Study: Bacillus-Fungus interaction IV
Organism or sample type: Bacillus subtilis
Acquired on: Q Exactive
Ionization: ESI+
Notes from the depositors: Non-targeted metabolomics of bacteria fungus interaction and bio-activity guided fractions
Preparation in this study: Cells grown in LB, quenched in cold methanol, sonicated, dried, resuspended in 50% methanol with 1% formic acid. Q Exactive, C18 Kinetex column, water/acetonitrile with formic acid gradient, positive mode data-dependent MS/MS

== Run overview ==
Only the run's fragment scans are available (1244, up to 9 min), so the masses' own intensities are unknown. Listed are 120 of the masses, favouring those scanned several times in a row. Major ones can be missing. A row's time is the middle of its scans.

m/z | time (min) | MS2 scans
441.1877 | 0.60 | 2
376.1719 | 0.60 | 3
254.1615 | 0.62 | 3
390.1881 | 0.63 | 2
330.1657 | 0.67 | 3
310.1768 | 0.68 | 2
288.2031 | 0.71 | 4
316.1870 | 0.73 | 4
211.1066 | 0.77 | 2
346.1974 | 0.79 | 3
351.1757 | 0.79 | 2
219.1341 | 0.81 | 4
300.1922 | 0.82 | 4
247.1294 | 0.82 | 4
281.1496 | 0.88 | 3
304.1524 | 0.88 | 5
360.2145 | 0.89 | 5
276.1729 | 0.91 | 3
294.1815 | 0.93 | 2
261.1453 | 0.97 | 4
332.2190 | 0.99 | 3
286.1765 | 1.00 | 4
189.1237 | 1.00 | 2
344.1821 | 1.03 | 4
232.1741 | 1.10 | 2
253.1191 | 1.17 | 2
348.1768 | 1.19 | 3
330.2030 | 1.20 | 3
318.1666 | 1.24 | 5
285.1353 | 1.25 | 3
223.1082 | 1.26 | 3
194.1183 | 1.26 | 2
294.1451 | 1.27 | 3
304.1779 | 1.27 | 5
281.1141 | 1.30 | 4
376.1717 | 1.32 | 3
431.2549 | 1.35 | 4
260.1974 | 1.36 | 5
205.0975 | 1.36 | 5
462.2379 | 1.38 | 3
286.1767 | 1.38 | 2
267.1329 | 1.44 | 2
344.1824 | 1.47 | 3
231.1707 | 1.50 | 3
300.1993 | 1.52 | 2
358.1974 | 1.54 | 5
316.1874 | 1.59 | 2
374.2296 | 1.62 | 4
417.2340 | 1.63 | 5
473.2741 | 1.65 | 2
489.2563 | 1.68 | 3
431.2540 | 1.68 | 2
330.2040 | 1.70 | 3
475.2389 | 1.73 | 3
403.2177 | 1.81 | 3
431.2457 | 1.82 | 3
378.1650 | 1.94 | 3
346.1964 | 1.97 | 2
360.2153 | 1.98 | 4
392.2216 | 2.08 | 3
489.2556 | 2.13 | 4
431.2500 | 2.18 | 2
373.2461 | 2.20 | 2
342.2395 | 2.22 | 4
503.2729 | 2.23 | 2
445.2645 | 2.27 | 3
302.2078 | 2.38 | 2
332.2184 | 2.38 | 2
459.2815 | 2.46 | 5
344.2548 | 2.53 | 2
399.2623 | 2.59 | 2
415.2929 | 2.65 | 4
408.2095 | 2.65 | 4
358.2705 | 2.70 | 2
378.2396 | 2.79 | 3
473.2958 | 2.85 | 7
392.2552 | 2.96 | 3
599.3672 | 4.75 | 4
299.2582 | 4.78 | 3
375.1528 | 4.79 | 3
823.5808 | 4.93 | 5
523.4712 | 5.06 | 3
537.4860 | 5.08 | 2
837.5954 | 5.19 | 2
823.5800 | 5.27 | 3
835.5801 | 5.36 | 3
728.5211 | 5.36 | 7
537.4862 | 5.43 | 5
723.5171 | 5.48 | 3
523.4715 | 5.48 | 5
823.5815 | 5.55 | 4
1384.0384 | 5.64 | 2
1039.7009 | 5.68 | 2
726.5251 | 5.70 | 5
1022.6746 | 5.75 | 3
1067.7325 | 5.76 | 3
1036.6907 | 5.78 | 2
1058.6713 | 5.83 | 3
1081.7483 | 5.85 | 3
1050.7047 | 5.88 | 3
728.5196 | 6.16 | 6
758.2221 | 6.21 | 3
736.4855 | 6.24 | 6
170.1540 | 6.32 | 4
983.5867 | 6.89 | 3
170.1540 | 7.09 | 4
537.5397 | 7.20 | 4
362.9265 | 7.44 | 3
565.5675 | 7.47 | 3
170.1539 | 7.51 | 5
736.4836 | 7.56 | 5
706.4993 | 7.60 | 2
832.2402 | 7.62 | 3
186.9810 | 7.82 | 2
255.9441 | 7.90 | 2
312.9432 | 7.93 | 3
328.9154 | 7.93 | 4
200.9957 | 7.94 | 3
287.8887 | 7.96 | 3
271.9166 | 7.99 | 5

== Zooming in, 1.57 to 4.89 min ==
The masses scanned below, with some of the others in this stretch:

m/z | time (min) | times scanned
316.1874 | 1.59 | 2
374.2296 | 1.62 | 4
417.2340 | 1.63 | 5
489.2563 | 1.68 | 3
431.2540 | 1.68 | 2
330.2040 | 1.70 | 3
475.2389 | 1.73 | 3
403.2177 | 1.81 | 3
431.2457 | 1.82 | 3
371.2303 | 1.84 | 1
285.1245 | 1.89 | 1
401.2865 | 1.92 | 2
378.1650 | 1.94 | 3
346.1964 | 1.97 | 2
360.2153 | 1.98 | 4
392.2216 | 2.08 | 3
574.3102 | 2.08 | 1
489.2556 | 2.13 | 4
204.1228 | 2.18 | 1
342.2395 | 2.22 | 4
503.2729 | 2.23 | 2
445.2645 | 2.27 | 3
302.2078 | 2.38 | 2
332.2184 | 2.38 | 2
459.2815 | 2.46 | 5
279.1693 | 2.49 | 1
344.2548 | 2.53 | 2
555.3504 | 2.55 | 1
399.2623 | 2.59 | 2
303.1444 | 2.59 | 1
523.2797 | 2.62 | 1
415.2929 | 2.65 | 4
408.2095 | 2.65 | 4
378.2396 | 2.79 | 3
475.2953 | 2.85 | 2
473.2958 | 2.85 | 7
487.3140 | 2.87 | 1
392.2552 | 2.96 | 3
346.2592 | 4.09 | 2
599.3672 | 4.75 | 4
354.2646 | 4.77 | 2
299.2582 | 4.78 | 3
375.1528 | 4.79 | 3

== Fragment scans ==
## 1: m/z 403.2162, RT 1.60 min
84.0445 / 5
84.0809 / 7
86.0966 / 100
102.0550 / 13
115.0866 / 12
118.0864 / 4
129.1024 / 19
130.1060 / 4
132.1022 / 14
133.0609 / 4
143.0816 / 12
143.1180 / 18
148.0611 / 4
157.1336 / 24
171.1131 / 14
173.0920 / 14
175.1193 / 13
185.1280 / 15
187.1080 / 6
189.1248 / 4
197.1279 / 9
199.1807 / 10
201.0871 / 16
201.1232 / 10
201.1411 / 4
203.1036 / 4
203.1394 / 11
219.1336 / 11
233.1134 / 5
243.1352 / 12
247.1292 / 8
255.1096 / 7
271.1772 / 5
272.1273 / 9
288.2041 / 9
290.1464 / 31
Low-mass fragments fit 173.0920 C7H13N2O3+, 171.1131 C8H15N2O2+, 157.1336 C8H17N2O+, 143.1180 C7H15N2O+, 143.0816 C6H11N2O2+, 132.1022 C6H14NO2+, 129.1024 C6H13N2O+, 115.0866 C5H11N2O+, 102.0550 C4H8NO2+, 86.0966 C5H12N+, 84.0809 C5H10N+. Often a marker: 86.0966 (leucine or isoleucine immonium); isomers are possible. Formula: undetermined. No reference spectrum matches.

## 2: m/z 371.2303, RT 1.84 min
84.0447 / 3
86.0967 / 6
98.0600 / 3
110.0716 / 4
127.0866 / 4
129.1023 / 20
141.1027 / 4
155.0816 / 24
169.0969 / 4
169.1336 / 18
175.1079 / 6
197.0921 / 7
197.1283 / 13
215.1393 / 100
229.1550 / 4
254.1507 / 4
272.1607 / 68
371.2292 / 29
Ion C17H31N4O5+, likely [M+H]+ of C17H30N4O5; structure open. Likely class: Polypeptides.
Structure candidates for C17H30N4O5 [M+H]+, most likely first:
- 0.13 CC(C)C(N)C(=O)NCC(=O)N1CCCC1C(=O)NC(C(=O)O)C(C)C (in silico)
- 0.12 CC(C)C(N)C(=O)N1CCCC1C(=O)NCC(=O)NC(C(=O)O)C(C)C
- 0.75 other
Assigned peaks:
- 86.0967 = C5H12N+
- 127.0866 = C6H11N2O+
- 129.1023 = C6H13N2O+
- 141.1027 = C7H13N2O+
- 155.0816 = C7H11N2O2+
- 169.0969 = C8H13N2O2+
- 169.1336 = C9H17N2O+
- 175.1079 = C7H15N2O3+
- 197.0921 = C9H13N2O3+
- 197.1283 = C10H17N2O2+
- 215.1393 = C10H19N2O3+
- 254.1507 = C12H20N3O3+
- 272.1607 = C12H22N3O4+ (C5H9NO lost)
- 371.2292 = C17H31N4O5+ (precursor)

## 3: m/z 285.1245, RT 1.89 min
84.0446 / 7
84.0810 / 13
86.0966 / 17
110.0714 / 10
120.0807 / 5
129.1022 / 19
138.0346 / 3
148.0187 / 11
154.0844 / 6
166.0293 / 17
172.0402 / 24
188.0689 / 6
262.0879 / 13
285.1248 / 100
Ion formula C11H22N2NaO3S+; adduct and structure open. Likely class: Carboxylic acids and derivatives. May be an in-source fragment.
Assigned peaks:
- 84.0446 = C4H6NO+
- 84.0810 = C5H10N+
- 86.0966 = C5H12N+
- 120.0807 = C8H10N+
- 129.1022 = C6H13N2O+
- 154.0844 = C6H13NNaO2+
- 166.0293 = C6H9NNaOS+
- 172.0402 = C5H11NNaO2S+
- 285.1248 = C11H22N2NaO3S+ (precursor)

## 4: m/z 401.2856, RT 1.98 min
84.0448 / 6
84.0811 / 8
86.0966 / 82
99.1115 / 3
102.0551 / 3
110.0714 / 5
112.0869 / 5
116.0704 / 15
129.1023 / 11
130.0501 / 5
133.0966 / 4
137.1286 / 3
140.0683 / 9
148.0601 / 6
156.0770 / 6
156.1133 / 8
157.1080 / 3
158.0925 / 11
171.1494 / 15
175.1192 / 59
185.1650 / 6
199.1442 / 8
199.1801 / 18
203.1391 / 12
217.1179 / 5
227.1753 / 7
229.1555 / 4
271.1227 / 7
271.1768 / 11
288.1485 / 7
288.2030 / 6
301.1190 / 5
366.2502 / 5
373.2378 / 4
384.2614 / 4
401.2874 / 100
Ion C18H37N6O4+, likely [M+H]+ of C18H36N6O4; structure open. Likely class: Polypeptides.
Assigned peaks:
- 84.0448 = C4H6NO+
- 84.0811 = C5H10N+
- 86.0966 = C5H12N+
- 110.0714 = C5H8N3+
- 112.0869 = C5H10N3+
- 116.0704 = C5H10NO2+
- 129.1023 = C6H13N2O+
- 130.0501 = C5H8NO3+
- 133.0966 = C5H13N2O2+
- 148.0601 = C5H10NO4+
- 156.0770 = C6H10N3O2+
- 156.1133 = C7H14N3O+
- 158.0925 = C6H12N3O2+
- 171.1494 = C9H19N2O+
- 175.1192 = C6H15N4O2+
- 185.1650 = C10H21N2O+
- 199.1442 = C10H19N2O2+
- 199.1801 = C11H23N2O+
- 203.1391 = C9H19N2O3+
- 217.1179 = C9H17N2O4+
- 227.1753 = C12H23N2O2+
- 229.1555 = C11H21N2O3+
- 271.1768 = C12H23N4O3+
- 288.2030 = C12H26N5O3+
- 366.2502 = C18H32N5O3+ (H2O + NH3 lost)
- 384.2614 = C18H34N5O4+ (NH3 lost)
- 401.2874 = C18H37N6O4+ (precursor)

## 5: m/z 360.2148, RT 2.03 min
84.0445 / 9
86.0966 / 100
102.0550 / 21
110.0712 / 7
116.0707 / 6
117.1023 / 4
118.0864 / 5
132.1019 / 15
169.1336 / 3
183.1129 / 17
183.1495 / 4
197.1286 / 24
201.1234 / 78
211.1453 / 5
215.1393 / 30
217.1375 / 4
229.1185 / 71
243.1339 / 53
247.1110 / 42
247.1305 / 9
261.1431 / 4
Ion C16H30N3O6+, likely [M+H]+ of C16H29N3O6; structure open.
Assigned peaks:
- 84.0445 = C4H6NO+
- 86.0966 = C5H12N+
- 102.0550 = C4H8NO2+
- 110.0712 = C5H8N3+
- 116.0707 = C5H10NO2+
- 118.0864 = C5H12NO2+
- 132.1019 = C6H14NO2+
- 183.1129 = C9H15N2O2+
- 183.1495 = C10H19N2O+
- 197.1286 = C10H17N2O2+
- 201.1234 = C9H17N2O3+
- 211.1453 = C11H19N2O2+
- 215.1393 = C10H19N2O3+
- 229.1185 = C10H17N2O4+
- 243.1339 = C11H19N2O4+

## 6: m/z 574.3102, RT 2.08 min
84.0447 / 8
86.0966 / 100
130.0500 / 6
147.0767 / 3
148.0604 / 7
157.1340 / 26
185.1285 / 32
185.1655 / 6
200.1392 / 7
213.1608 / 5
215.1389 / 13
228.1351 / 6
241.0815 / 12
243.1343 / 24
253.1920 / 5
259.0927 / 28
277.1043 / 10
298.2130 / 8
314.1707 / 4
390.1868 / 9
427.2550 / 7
Ion C25H44N5O10+, likely [M+H]+ of C25H43N5O10; structure open.
Assigned peaks:
- 84.0447 = C4H6NO+
- 86.0966 = C5H12N+
- 130.0500 = C5H8NO3+
- 148.0604 = C5H10NO4+
- 157.1340 = C8H17N2O+
- 185.1285 = C9H17N2O2+
- 185.1655 = C10H21N2O+
- 200.1392 = C9H18N3O2+
- 213.1608 = C11H21N2O2+
- 215.1389 = C10H19N2O3+
- 228.1351 = C10H18N3O3+
- 241.0815 = C10H13N2O5+
- 243.1343 = C11H19N2O4+
- 253.1920 = C14H25N2O2+
- 259.0927 = C10H15N2O6+
- 277.1043 = C10H17N2O7+
- 298.2130 = C15H28N3O3+
- 390.1868 = C16H28N3O8+

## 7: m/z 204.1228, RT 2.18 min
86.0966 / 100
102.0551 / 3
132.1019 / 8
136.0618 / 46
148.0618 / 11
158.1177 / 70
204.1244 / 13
Ion formula C9H18NO4+; adduct and structure open. Likely class: Carboxylic acids and derivatives.
Assigned peaks:
- 86.0966 = C5H12N+
- 132.1019 = C6H14NO2+ (C3H4O2 lost)
- 158.1177 = C8H16NO2+ (CH2O2 lost)
- 204.1244 = C9H18NO4+ (precursor)

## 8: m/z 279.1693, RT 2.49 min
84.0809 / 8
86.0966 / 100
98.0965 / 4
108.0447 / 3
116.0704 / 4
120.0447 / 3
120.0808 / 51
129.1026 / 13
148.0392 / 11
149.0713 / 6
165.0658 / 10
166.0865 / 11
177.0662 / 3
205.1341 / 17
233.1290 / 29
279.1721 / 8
Formula C15H22N2O3, ion [M+H]+. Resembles H-Leu-Phe-OH (CC(C)CC(N)C(=O)NC(Cc1ccccc1)C(=O)O) but not peak for peak; possibly an isomer.
Assigned peaks:
- 84.0809 = C5H10N+
- 86.0966 = C5H12N+
- 116.0704 = C5H10NO2+
- 120.0808 = C8H10N+
- 129.1026 = C6H13N2O+
- 166.0865 = C9H12NO2+
- 279.1721 = C15H23N2O3+ (precursor)

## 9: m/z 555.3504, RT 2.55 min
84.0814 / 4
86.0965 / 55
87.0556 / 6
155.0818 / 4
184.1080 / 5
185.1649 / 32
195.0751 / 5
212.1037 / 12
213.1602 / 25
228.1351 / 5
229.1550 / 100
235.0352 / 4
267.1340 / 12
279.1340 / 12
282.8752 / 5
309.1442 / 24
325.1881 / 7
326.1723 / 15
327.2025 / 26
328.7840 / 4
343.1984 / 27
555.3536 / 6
Ion C26H47N6O7+, likely [M+H]+ of C26H46N6O7; structure open.
Assigned peaks:
- 84.0814 = C5H10N+
- 86.0965 = C5H12N+
- 87.0556 = C3H7N2O+
- 155.0818 = C7H11N2O2+
- 184.1080 = C8H14N3O2+
- 185.1649 = C10H21N2O+
- 212.1037 = C9H14N3O3+
- 213.1602 = C11H21N2O2+
- 228.1351 = C10H18N3O3+
- 229.1550 = C11H21N2O3+
- 235.0352 = C10H7N2O5+
- 267.1340 = C13H19N2O4+
- 279.1340 = C14H19N2O4+
- 309.1442 = C15H21N2O5+
- 325.1881 = C15H25N4O4+
- 326.1723 = C15H24N3O5+
- 327.2025 = C15H27N4O4+
- 343.1984 = C15H27N4O5+
- 555.3536 = C26H47N6O7+ (precursor)

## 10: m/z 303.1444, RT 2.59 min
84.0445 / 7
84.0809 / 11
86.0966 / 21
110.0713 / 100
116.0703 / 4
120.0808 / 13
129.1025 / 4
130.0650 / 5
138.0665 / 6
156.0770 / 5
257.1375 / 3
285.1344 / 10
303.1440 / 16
Ion formula C15H19N4O3+; adduct and structure open. Likely class: Carboxylic acids and derivatives.
Assigned peaks:
- 84.0445 = C4H6NO+
- 84.0809 = C5H10N+
- 86.0966 = C5H12N+
- 110.0713 = C5H8N3+
- 116.0703 = C5H10NO2+
- 120.0808 = C8H10N+
- 129.1025 = C6H13N2O+
- 130.0650 = C9H8N+
- 138.0665 = C6H8N3O+
- 156.0770 = C6H10N3O2+
- 285.1344 = C15H17N4O2+ (H2O lost)
- 303.1440 = C15H19N4O3+ (precursor)

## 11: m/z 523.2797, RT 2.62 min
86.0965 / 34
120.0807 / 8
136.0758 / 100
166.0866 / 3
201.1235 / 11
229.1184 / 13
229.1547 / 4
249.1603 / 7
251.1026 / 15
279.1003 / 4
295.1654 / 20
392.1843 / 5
Ion C25H39N4O8+, likely [M+H]+ of C25H38N4O8; structure open. Likely class: Polypeptides.
Assigned peaks:
- 86.0965 = C5H12N+
- 120.0807 = C8H10N+
- 136.0758 = C8H10NO+
- 201.1235 = C9H17N2O3+
- 229.1184 = C10H17N2O4+
- 229.1547 = C11H21N2O3+
- 249.1603 = C14H21N2O2+
- 251.1026 = C12H15N2O4+
- 295.1654 = C15H23N2O4+

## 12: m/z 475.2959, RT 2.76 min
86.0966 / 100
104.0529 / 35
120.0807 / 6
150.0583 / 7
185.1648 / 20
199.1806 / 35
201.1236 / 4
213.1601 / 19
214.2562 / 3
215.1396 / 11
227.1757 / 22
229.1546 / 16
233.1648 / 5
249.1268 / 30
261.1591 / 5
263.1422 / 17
Ion C22H43N4O5S+, likely [M+H]+ of C22H42N4O5S; structure open.
Assigned peaks:
- 86.0966 = C5H12N+
- 104.0529 = C4H10NS+
- 120.0807 = C8H10N+
- 150.0583 = C5H12NO2S+
- 185.1648 = C10H21N2O+
- 199.1806 = C11H23N2O+
- 213.1601 = C11H21N2O2+
- 215.1396 = C10H19N2O3+
- 227.1757 = C12H23N2O2+
- 229.1546 = C11H21N2O3+
- 233.1648 = C14H21N2O+
- 261.1591 = C15H21N2O2+
- 263.1422 = C11H23N2O3S+

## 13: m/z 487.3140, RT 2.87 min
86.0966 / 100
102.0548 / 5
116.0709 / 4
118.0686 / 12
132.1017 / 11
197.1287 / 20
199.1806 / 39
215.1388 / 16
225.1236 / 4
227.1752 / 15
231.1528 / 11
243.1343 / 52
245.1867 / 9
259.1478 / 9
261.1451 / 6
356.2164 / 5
Ion C23H43N4O7+, likely [M+H]+ of C23H42N4O7; structure open.
Assigned peaks:
- 86.0966 = C5H12N+
- 102.0548 = C4H8NO2+
- 116.0709 = C5H10NO2+
- 132.1017 = C6H14NO2+
- 197.1287 = C10H17N2O2+
- 199.1806 = C11H23N2O+
- 215.1388 = C10H19N2O3+
- 225.1236 = C11H17N2O3+
- 227.1752 = C12H23N2O2+
- 243.1343 = C11H19N2O4+
- 245.1867 = C12H25N2O3+
- 259.1478 = C20H19+
- 261.1451 = C11H21N2O5+

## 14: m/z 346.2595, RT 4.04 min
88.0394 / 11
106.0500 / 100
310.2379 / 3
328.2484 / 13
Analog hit: 3-hydroxylauroyl serine | CCCCCCCCCC(O)CC(=O)NC(CO)C(=O)O | [M+H]+ | delta +42.0470 | +C3H6. Likely C18H35NO5, observed as [M+H]+. Most simply C3H6 more (longer chain), position undetermined. The scaffold is a hypothesis.
Assigned peaks:
- 88.0394 = C3H6NO2+
- 106.0500 = C3H8NO3+
- 310.2379 = C18H32NO3+ (2 H2O lost)
- 328.2484 = C18H34NO4+ (H2O lost)

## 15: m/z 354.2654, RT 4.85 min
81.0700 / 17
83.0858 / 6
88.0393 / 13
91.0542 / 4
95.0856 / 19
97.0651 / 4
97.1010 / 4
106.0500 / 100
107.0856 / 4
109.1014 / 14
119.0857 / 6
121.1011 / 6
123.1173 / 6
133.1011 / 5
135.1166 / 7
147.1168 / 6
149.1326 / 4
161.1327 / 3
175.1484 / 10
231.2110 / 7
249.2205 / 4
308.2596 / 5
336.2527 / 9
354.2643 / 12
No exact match. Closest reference: FA 18:2 amide of serine ([M+H]+ 368.2795), shifted by -14.0157 (-CH2). Likely C20H35NO4, observed as [M+H]+. Suggests one CH2 fewer (demethylated form or lower homolog). The scaffold is a hypothesis.
Assigned peaks:
- 81.0700 = C6H9+
- 83.0858 = C6H11+
- 88.0393 = C3H6NO2+
- 91.0542 = C7H7+
- 95.0856 = C7H11+
- 97.0651 = C6H9O+
- 97.1010 = C7H13+
- 106.0500 = C3H8NO3+
- 107.0856 = C8H11+
- 109.1014 = C8H13+
- 119.0857 = C9H11+
- 121.1011 = C9H13+
- 123.1173 = C9H15+
- 133.1011 = C10H13+
- 135.1166 = C10H15+
- 147.1168 = C11H15+
- 149.1326 = C11H17+
- 161.1327 = C12H17+
- 175.1484 = C13H19+
- 231.2110 = C17H27+
- 249.2205 = C17H29O+
- 336.2527 = C20H34NO3+ (H2O lost)
- 354.2643 = C20H36NO4+ (precursor)

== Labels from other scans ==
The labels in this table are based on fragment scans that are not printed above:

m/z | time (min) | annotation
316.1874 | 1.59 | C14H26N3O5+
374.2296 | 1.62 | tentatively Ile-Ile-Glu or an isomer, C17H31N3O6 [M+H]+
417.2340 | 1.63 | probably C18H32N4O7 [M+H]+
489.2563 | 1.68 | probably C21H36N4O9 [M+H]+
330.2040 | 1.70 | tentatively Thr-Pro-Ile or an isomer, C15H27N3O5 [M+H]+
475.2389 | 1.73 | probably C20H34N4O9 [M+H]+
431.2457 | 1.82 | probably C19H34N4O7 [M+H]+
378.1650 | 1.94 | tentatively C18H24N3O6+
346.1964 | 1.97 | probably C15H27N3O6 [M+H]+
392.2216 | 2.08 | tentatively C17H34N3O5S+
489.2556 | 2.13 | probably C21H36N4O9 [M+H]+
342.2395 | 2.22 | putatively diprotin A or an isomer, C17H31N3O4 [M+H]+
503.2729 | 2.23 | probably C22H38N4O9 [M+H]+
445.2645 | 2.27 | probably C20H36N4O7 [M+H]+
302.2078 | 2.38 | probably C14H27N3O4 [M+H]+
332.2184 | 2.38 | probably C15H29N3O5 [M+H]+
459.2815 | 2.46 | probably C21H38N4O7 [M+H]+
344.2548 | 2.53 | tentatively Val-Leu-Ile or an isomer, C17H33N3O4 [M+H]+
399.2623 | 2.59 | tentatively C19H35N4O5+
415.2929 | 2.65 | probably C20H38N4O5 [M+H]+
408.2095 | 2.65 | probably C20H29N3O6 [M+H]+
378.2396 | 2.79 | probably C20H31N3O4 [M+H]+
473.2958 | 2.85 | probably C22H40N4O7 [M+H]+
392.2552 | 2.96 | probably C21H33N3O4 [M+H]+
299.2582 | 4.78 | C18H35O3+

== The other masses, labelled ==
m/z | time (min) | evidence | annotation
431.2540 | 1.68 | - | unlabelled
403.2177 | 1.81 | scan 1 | unlabelled
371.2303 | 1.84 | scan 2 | probably C17H30N4O5 [M+H]+
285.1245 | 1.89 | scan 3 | C11H22N2NaO3S+
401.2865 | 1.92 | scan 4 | probably C18H36N6O4 [M+H]+
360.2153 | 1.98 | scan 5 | probably C16H29N3O6 [M+H]+
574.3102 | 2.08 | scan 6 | probably C25H43N5O10 [M+H]+
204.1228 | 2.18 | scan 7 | C9H18NO4+
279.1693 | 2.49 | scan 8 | tentatively H-Leu-Phe-OH or an isomer, C15H22N2O3 [M+H]+
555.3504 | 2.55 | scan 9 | probably C26H46N6O7 [M+H]+
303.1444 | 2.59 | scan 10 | C15H19N4O3+
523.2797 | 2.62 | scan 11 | probably C25H38N4O8 [M+H]+
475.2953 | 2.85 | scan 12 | probably C22H42N4O5S [M+H]+
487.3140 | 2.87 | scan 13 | probably C23H42N4O7 [M+H]+
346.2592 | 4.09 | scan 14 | probably C18H35NO5 [M+H]+
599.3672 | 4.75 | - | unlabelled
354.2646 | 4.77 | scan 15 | probably C20H35NO4 [M+H]+
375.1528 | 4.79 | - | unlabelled